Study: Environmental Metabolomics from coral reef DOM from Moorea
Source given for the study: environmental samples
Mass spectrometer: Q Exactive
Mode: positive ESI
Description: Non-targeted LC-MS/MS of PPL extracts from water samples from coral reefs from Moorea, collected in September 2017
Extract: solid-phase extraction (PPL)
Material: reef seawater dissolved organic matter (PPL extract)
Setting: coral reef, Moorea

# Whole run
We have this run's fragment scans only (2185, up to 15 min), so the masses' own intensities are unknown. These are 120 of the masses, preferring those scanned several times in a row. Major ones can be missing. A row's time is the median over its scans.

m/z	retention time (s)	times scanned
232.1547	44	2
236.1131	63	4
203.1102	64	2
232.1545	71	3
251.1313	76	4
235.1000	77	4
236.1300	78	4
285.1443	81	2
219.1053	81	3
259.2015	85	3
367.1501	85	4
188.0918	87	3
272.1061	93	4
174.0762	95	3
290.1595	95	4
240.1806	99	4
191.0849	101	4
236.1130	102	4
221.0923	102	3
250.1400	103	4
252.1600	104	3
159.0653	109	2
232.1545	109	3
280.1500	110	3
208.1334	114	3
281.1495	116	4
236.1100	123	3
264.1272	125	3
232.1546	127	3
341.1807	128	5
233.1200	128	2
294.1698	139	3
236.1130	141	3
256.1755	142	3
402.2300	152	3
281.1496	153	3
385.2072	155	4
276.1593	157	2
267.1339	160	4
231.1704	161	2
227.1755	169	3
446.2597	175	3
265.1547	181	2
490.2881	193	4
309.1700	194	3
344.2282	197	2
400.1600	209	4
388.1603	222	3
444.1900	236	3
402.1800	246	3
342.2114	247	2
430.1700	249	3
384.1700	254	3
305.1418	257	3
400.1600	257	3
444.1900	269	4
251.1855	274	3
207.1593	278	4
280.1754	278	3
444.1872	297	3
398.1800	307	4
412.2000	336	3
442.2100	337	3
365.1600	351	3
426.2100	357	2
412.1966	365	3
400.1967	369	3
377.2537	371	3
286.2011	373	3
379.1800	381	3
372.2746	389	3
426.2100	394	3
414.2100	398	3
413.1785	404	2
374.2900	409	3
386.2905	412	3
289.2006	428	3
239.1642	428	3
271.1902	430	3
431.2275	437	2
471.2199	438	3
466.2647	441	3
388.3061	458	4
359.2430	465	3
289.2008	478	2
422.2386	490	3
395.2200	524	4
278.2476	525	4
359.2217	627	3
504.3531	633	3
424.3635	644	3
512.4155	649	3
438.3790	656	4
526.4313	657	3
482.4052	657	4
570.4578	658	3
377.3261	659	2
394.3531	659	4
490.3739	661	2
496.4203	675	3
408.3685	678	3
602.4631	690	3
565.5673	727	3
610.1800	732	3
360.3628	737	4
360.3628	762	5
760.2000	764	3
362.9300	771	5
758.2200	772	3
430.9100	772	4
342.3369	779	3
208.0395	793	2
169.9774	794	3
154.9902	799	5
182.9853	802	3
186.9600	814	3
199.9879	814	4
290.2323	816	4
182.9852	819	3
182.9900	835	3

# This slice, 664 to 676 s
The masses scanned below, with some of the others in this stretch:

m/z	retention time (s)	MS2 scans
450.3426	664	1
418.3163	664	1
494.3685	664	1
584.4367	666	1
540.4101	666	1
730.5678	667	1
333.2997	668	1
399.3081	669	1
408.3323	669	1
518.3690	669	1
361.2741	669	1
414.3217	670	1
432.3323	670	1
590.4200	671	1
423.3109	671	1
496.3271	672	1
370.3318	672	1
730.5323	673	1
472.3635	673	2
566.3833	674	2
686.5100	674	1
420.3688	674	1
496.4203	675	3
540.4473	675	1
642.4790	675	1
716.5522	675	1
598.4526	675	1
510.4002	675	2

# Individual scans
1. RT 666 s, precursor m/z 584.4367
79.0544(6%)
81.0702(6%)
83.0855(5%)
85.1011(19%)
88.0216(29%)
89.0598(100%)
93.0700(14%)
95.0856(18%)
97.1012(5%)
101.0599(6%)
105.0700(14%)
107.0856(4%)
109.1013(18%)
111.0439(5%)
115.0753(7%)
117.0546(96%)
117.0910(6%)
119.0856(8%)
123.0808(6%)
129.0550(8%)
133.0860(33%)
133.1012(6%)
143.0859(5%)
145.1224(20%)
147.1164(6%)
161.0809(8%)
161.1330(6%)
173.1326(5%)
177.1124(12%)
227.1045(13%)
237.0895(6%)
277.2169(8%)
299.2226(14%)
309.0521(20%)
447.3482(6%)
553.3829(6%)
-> C29H62NO10+; most likely C29H58O10 as [M+NH4]+. No structure assigned.
Structure candidates for C29H58O10 [M+NH4]+, most likely first: CCCCCCCCCCCCOCCOCCOCCOCCOCCOCCOCCOCC(=O)OC, p=11%; something else, p=89%
Peak formulas, by exact mass: 79.0544 C6H7+; 81.0702 C6H9+; 83.0855 C6H11+; 85.1011 C6H13+; 89.0598 C4H9O2+; 93.0700 C7H9+; 95.0856 C7H11+; 97.1012 C7H13+; 101.0599 C5H9O2+; 105.0700 C8H9+; 107.0856 C8H11+; 109.1013 C8H13+; 111.0439 C6H7O2+; 115.0753 C6H11O2+; 117.0546 C5H9O3+; 117.0910 C6H13O2+; 119.0856 C9H11+; 123.0808 C8H11O+; 129.0550 C6H9O3+; 133.0860 C6H13O3+; 133.1012 C10H13+; 143.0859 C11H11+; 145.1224 C8H17O2+; 147.1164 C11H15+; 161.0809 C7H13O4+; 161.1330 C12H17+; 173.1326 C13H17+; 177.1124 C8H17O4+; 277.2169 C18H29O2+; 299.2226 C17H31O4+

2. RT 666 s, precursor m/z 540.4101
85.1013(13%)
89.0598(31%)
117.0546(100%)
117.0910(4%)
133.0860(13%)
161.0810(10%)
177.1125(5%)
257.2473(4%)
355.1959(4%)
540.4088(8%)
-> Likely CCCCCCCCCCCCOCCOCCOCCOCCOCCOCCOCC(=O)OC or a close isomer (C27H54O9, [M+NH4]+). Class: Carboxylic acids and derivatives.
Peak formulas, by exact mass: 85.1013 C6H13+; 89.0598 C4H9O2+; 117.0546 C5H9O3+; 133.0860 C6H13O3+; 161.0810 C7H13O4+; 177.1125 C8H17O4+; 540.4088 C27H58NO9+ (precursor)

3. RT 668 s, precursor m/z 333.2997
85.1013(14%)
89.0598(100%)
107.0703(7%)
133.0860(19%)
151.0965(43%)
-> Tentatively 2-[2-(2-tridecoxyethoxy)ethoxy]ethanol, CCCCCCCCCCCCCOCCOCCOCCO or a related isomer (C19H40O4, [M+H]+). Class: Organooxygen compounds.
Peak formulas, by exact mass: 85.1013 C6H13+; 107.0703 C4H11O3+; 151.0965 C6H15O4+ (C13H26 lost)

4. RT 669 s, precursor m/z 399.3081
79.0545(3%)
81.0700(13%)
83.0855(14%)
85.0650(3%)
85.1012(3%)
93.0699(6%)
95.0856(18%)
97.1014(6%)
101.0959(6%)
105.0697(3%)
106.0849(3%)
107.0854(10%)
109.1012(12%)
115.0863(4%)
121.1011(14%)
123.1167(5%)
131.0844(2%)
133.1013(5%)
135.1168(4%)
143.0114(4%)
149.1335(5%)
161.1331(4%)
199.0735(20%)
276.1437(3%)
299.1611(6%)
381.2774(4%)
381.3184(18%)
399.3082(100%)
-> C21H44NaO5+; most likely C21H44O5 as [M+Na]+. No structure assigned. Class: Organooxygen compounds. Another ion of the same compound would help confirm this.
Peak formulas, by exact mass: 79.0545 C6H7+; 81.0700 C6H9+; 83.0855 C6H11+; 85.0650 C5H9O+; 85.1012 C6H13+; 93.0699 C7H9+; 95.0856 C7H11+; 97.1014 C7H13+; 101.0959 C6H13O+; 105.0697 C8H9+; 107.0854 C8H11+; 109.1012 C8H13+; 121.1011 C9H13+; 123.1167 C9H15+; 133.1013 C10H13+; 135.1168 C10H15+; 149.1335 C11H17+; 161.1331 C12H17+; 399.3082 C21H44NaO5+ (precursor)

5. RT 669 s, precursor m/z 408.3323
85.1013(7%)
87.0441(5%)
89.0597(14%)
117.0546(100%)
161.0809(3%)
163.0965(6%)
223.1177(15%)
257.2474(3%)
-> Likely methyl 2-[2-[2-(2-dodecoxyethoxy)ethoxy]ethoxy]acetate, CCCCCCCCCCCCOCCOCCOCCOCC(=O)OC or a close isomer (C21H42O6, [M+NH4]+). Class: Carboxylic acids and derivatives.
Peak formulas, by exact mass: 85.1013 C6H13+; 87.0441 C4H7O2+; 117.0546 C5H9O3+; 163.0965 C7H15O4+; 223.1177 C9H19O6+ (C12H27N lost)

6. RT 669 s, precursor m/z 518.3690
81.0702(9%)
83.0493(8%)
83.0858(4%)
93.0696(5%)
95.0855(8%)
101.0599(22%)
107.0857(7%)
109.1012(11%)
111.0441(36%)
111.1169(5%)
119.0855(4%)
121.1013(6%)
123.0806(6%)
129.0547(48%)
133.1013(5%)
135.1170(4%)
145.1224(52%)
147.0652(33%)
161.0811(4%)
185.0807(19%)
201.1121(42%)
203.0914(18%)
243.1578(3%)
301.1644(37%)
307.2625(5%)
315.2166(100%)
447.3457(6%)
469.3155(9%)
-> Ion formula probably C27H52NO8+.
Peak formulas, by exact mass: 81.0702 C6H9+; 83.0493 C5H7O+; 83.0858 C6H11+; 93.0696 C7H9+; 95.0855 C7H11+; 101.0599 C5H9O2+; 107.0857 C8H11+; 109.1012 C8H13+; 111.0441 C6H7O2+; 111.1169 C8H15+; 121.1013 C9H13+; 123.0806 C8H11O+; 129.0547 C6H9O3+; 133.1013 C10H13+; 145.1224 C8H17O2+; 147.0652 C6H11O4+; 161.0811 C7H13O4+; 185.0807 C9H13O4+; 201.1121 C10H17O4+; 203.0914 C9H15O5+; 301.1644 C15H25O6+; 307.2625 C20H35O2+; 315.2166 C17H31O5+; 469.3155 C26H45O7+

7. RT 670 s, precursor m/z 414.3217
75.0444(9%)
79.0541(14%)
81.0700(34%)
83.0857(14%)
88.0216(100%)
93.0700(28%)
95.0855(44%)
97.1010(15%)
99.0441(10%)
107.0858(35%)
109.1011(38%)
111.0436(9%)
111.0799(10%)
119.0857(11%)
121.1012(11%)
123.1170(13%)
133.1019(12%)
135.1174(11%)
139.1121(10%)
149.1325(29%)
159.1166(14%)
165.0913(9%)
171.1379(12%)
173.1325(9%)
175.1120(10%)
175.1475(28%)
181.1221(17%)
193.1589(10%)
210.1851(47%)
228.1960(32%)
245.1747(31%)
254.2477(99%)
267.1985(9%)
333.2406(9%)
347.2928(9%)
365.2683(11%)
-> Ion formula probably C23H44NO5+.
Peak formulas, by exact mass: 75.0444 C3H7O2+; 79.0541 C6H7+; 81.0700 C6H9+; 83.0857 C6H11+; 93.0700 C7H9+; 95.0855 C7H11+; 97.1010 C7H13+; 99.0441 C5H7O2+; 107.0858 C8H11+; 109.1011 C8H13+; 111.0436 C6H7O2+; 111.0799 C7H11O+; 119.0857 C9H11+; 121.1012 C9H13+; 123.1170 C9H15+; 133.1019 C10H13+; 135.1174 C10H15+; 139.1121 C9H15O+; 149.1325 C11H17+; 159.1166 C12H15+; 165.0913 C10H13O2+; 171.1379 C10H19O2+; 173.1325 C13H17+; 175.1120 C12H15O+; 175.1475 C13H19+; 181.1221 C11H17O2+; 193.1589 C13H21O+; 210.1851 C13H24NO+; 228.1960 C13H26NO2+ (C10H18O3 lost); 245.1747 C13H25O4+ (C10H19NO lost); 254.2477 C16H32NO+ (C7H12O4 lost); 365.2683 C22H37O4+

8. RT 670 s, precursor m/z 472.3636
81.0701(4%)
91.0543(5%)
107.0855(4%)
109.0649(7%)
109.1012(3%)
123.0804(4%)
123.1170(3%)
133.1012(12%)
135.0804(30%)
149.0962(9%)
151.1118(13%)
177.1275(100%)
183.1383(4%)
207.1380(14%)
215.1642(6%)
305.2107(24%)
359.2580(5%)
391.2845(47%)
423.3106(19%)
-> Ion formula probably C26H50NO6+.
Peak formulas, by exact mass: 81.0701 C6H9+; 91.0543 C7H7+; 109.0649 C7H9O+; 123.0804 C8H11O+; 133.1012 C10H13+; 135.0804 C9H11O+; 149.0962 C10H13O+; 151.1118 C10H15O+; 177.1275 C12H17O+; 207.1380 C13H19O2+; 215.1642 C12H23O3+; 359.2580 C23H35O3+; 391.2845 C24H39O4+; 423.3106 C25H43O5+

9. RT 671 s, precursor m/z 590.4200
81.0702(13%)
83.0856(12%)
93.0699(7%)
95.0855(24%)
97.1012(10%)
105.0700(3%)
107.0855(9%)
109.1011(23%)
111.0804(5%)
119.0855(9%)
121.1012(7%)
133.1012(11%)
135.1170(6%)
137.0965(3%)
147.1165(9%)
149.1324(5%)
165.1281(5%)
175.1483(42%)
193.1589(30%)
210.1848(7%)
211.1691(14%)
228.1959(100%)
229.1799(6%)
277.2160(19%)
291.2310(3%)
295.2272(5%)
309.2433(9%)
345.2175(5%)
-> Tentative formulas, best first: C38H56NO4+, score 0.74; C31H61NO7P+, score 0.16. If C38H56NO4+: assigned ions: 309.2433 C19H33O3+, 295.2272 C18H31O3+, 277.2160 C18H29O2+, 229.1799 C13H25O3+, 228.1959 C13H26NO2+, 211.1691 C13H23O2+, 210.1848 C13H24NO+, 193.1589 C13H21O+, 175.1483 C13H19+, 165.1281 C11H17O+, 149.1324 C11H17+, 147.1165 C11H15+, 135.1170 C10H15+, 133.1012 C10H13+, 121.1012 C9H13+, 119.0855 C9H11+, 111.0804 C7H11O+, 109.1011 C8H13+, 107.0855 C8H11+, 97.1012 C7H13+, 95.0855 C7H11+, 93.0699 C7H9+, 83.0856 C6H11+, 81.0702 C6H9+. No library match.

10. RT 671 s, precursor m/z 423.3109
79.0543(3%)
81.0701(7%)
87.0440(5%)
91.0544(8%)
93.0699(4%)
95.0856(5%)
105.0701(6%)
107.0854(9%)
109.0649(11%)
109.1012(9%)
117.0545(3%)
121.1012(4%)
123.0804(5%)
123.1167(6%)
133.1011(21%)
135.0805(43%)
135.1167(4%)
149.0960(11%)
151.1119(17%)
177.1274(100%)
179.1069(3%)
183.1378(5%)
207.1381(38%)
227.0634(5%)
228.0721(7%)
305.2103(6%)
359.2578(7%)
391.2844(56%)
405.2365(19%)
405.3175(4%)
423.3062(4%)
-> C25H43O5+; most likely C25H42O5 as [M+H]+. No structure assigned.
Peak formulas, by exact mass: 81.0701 C6H9+; 87.0440 C4H7O2+; 91.0544 C7H7+; 95.0856 C7H11+; 105.0701 C8H9+; 107.0854 C8H11+; 109.0649 C7H9O+; 109.1012 C8H13+; 123.0804 C8H11O+; 123.1167 C9H15+; 133.1011 C10H13+; 135.0805 C9H11O+; 149.0960 C10H13O+; 151.1119 C10H15O+; 177.1274 C12H17O+; 183.1378 C11H19O2+; 207.1381 C13H19O2+; 305.2103 C19H29O3+ (C6H14O2 lost); 359.2578 C23H35O3+; 391.2844 C24H39O4+ (CH4O lost); 423.3062 C25H43O5+ (precursor)

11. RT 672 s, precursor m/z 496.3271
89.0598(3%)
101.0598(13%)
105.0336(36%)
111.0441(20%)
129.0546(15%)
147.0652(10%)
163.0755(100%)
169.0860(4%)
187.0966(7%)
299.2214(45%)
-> The ion is C27H46NO7+.
Peak formulas, by exact mass: 101.0598 C5H9O2+; 105.0336 C7H5O+; 111.0441 C6H7O2+; 129.0546 C6H9O3+; 147.0652 C6H11O4+; 163.0755 C10H11O2+; 169.0860 C9H13O3+; 187.0966 C9H15O4+; 299.2214 C17H31O4+ (C10H15NO3 lost)

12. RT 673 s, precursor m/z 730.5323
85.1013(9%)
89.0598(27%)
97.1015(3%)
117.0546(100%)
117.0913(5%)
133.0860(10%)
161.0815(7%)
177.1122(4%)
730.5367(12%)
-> Tentatively CCCCCCCCCCCCCOCCOCCOCCOCCOCCOCCOCCOCCOCCOCCOCC(=O)OC or a related isomer (C36H72O13, [M+NH4]+). Class: Carboxylic acids and derivatives.
Peak formulas, by exact mass: 85.1013 C6H13+; 89.0598 C4H9O2+; 117.0546 C5H9O3+; 117.0913 C6H13O2+; 133.0860 C6H13O3+; 161.0815 C7H13O4+; 730.5367 C36H76NO13+ (precursor)

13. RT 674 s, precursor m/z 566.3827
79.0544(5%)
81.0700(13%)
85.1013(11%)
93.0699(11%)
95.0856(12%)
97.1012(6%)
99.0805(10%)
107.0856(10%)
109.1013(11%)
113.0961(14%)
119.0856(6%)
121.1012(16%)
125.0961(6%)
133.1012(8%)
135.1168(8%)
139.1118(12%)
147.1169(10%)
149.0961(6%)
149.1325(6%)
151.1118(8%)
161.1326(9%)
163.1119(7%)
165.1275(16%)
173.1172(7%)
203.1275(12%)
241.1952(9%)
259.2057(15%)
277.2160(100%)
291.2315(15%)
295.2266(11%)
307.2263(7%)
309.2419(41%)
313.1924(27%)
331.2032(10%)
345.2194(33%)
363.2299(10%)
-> Tentative formulas, best first: C28H57NO8P+, score 0.62. If right, neutral C28H56NO8P, [M+H]+. If C28H57NO8P+: peaks explained: 363.2299 C18H36O5P+, 345.2194 C18H34O4P+, 331.2032 C17H32O4P+, 309.2419 C19H33O3+, 307.2263 C19H31O3+, 295.2266 C18H31O3+, 291.2315 C19H31O2+, 277.2160 C18H29O2+, 259.2057 C18H27O+, 241.1952 C18H25+, 203.1275 C10H19O4+, 173.1172 C9H17O3+, 165.1275 C11H17O+, 163.1119 C11H15O+, 161.1326 C12H17+, 151.1118 C10H15O+, 149.1325 C11H17+, 149.0961 C10H13O+, 147.1169 C11H15+, 139.1118 C9H15O+, 135.1168 C10H15+, 133.1012 C10H13+, 125.0961 C8H13O+, 121.1012 C9H13+, 119.0856 C9H11+, 113.0961 C7H13O+, 109.1013 C8H13+, 107.0856 C8H11+, 99.0805 C6H11O+, 97.1012 C7H13+, 95.0856 C7H11+, 93.0699 C7H9+, 85.1013 C6H13+, 81.0700 C6H9+, 79.0544 C6H7+. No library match.

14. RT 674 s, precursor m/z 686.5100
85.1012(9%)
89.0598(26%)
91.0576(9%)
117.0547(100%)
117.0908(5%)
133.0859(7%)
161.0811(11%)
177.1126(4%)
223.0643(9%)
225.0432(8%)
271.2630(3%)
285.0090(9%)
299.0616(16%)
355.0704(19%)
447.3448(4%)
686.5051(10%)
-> Fragments with one fitting formula: 161.0811 C7H13O4+, 133.0859 C6H13O3+, 117.0547 C5H9O3+, 89.0598 C4H9O2+, 85.1012 C6H13+. No confident formula. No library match.

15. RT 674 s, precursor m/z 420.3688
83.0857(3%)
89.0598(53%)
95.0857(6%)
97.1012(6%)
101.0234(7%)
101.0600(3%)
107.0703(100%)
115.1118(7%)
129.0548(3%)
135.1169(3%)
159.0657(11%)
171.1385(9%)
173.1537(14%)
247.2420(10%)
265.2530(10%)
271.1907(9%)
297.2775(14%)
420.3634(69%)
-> Fragments with one fitting formula: 173.1537 C10H21O2+, 171.1385 C10H19O2+, 115.1118 C7H15O+, 107.0703 C4H11O3+, 101.0234 C4H5O3+, 97.1012 C7H13+, 95.0857 C7H11+, 89.0598 C4H9O2+. Tentative formulas, best first: C23H50NO5+, score 0.40. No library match.

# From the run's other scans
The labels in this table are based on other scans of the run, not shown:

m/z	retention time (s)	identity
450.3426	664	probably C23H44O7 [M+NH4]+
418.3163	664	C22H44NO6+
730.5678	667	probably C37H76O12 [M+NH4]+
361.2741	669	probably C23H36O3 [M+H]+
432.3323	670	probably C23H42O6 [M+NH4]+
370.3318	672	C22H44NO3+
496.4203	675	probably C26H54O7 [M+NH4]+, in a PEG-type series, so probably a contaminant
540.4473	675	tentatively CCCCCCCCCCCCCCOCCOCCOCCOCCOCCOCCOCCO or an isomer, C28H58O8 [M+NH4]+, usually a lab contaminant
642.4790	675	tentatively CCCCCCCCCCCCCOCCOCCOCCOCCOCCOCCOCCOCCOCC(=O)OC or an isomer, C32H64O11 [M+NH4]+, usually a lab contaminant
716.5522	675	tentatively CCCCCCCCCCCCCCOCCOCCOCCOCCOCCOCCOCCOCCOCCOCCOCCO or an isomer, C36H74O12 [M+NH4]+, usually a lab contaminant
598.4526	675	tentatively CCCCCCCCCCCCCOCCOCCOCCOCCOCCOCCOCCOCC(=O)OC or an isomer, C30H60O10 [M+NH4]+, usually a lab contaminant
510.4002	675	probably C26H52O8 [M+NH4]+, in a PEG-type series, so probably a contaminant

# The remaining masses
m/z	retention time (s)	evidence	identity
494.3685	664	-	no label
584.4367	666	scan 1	probably C29H58O10 [M+NH4]+
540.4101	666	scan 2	likely CCCCCCCCCCCCOCCOCCOCCOCCOCCOCCOCC(=O)OC or an isomer, C27H54O9 [M+NH4]+, usually a lab contaminant
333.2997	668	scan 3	tentatively 2-[2-(2-tridecoxyethoxy)ethoxy]ethanol or an isomer, C19H40O4 [M+H]+, usually a lab contaminant
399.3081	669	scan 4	probably C21H44O5 [M+Na]+
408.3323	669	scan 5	likely methyl 2-[2-[2-(2-dodecoxyethoxy)ethoxy]ethoxy]acetate or an isomer, C21H42O6 [M+NH4]+, usually a lab contaminant
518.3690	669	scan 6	tentatively C27H52NO8+
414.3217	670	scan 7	tentatively C23H44NO5+, in a PEG-type series, so probably a contaminant
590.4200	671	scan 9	no label
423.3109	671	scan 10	probably C25H42O5 [M+H]+
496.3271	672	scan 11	C27H46NO7+
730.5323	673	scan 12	tentatively CCCCCCCCCCCCCOCCOCCOCCOCCOCCOCCOCCOCCOCCOCCOCC(=O)OC or an isomer, C36H72O13 [M+NH4]+, usually a lab contaminant
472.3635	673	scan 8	tentatively C26H50NO6+
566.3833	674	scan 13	no label
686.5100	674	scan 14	no label
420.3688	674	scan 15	no label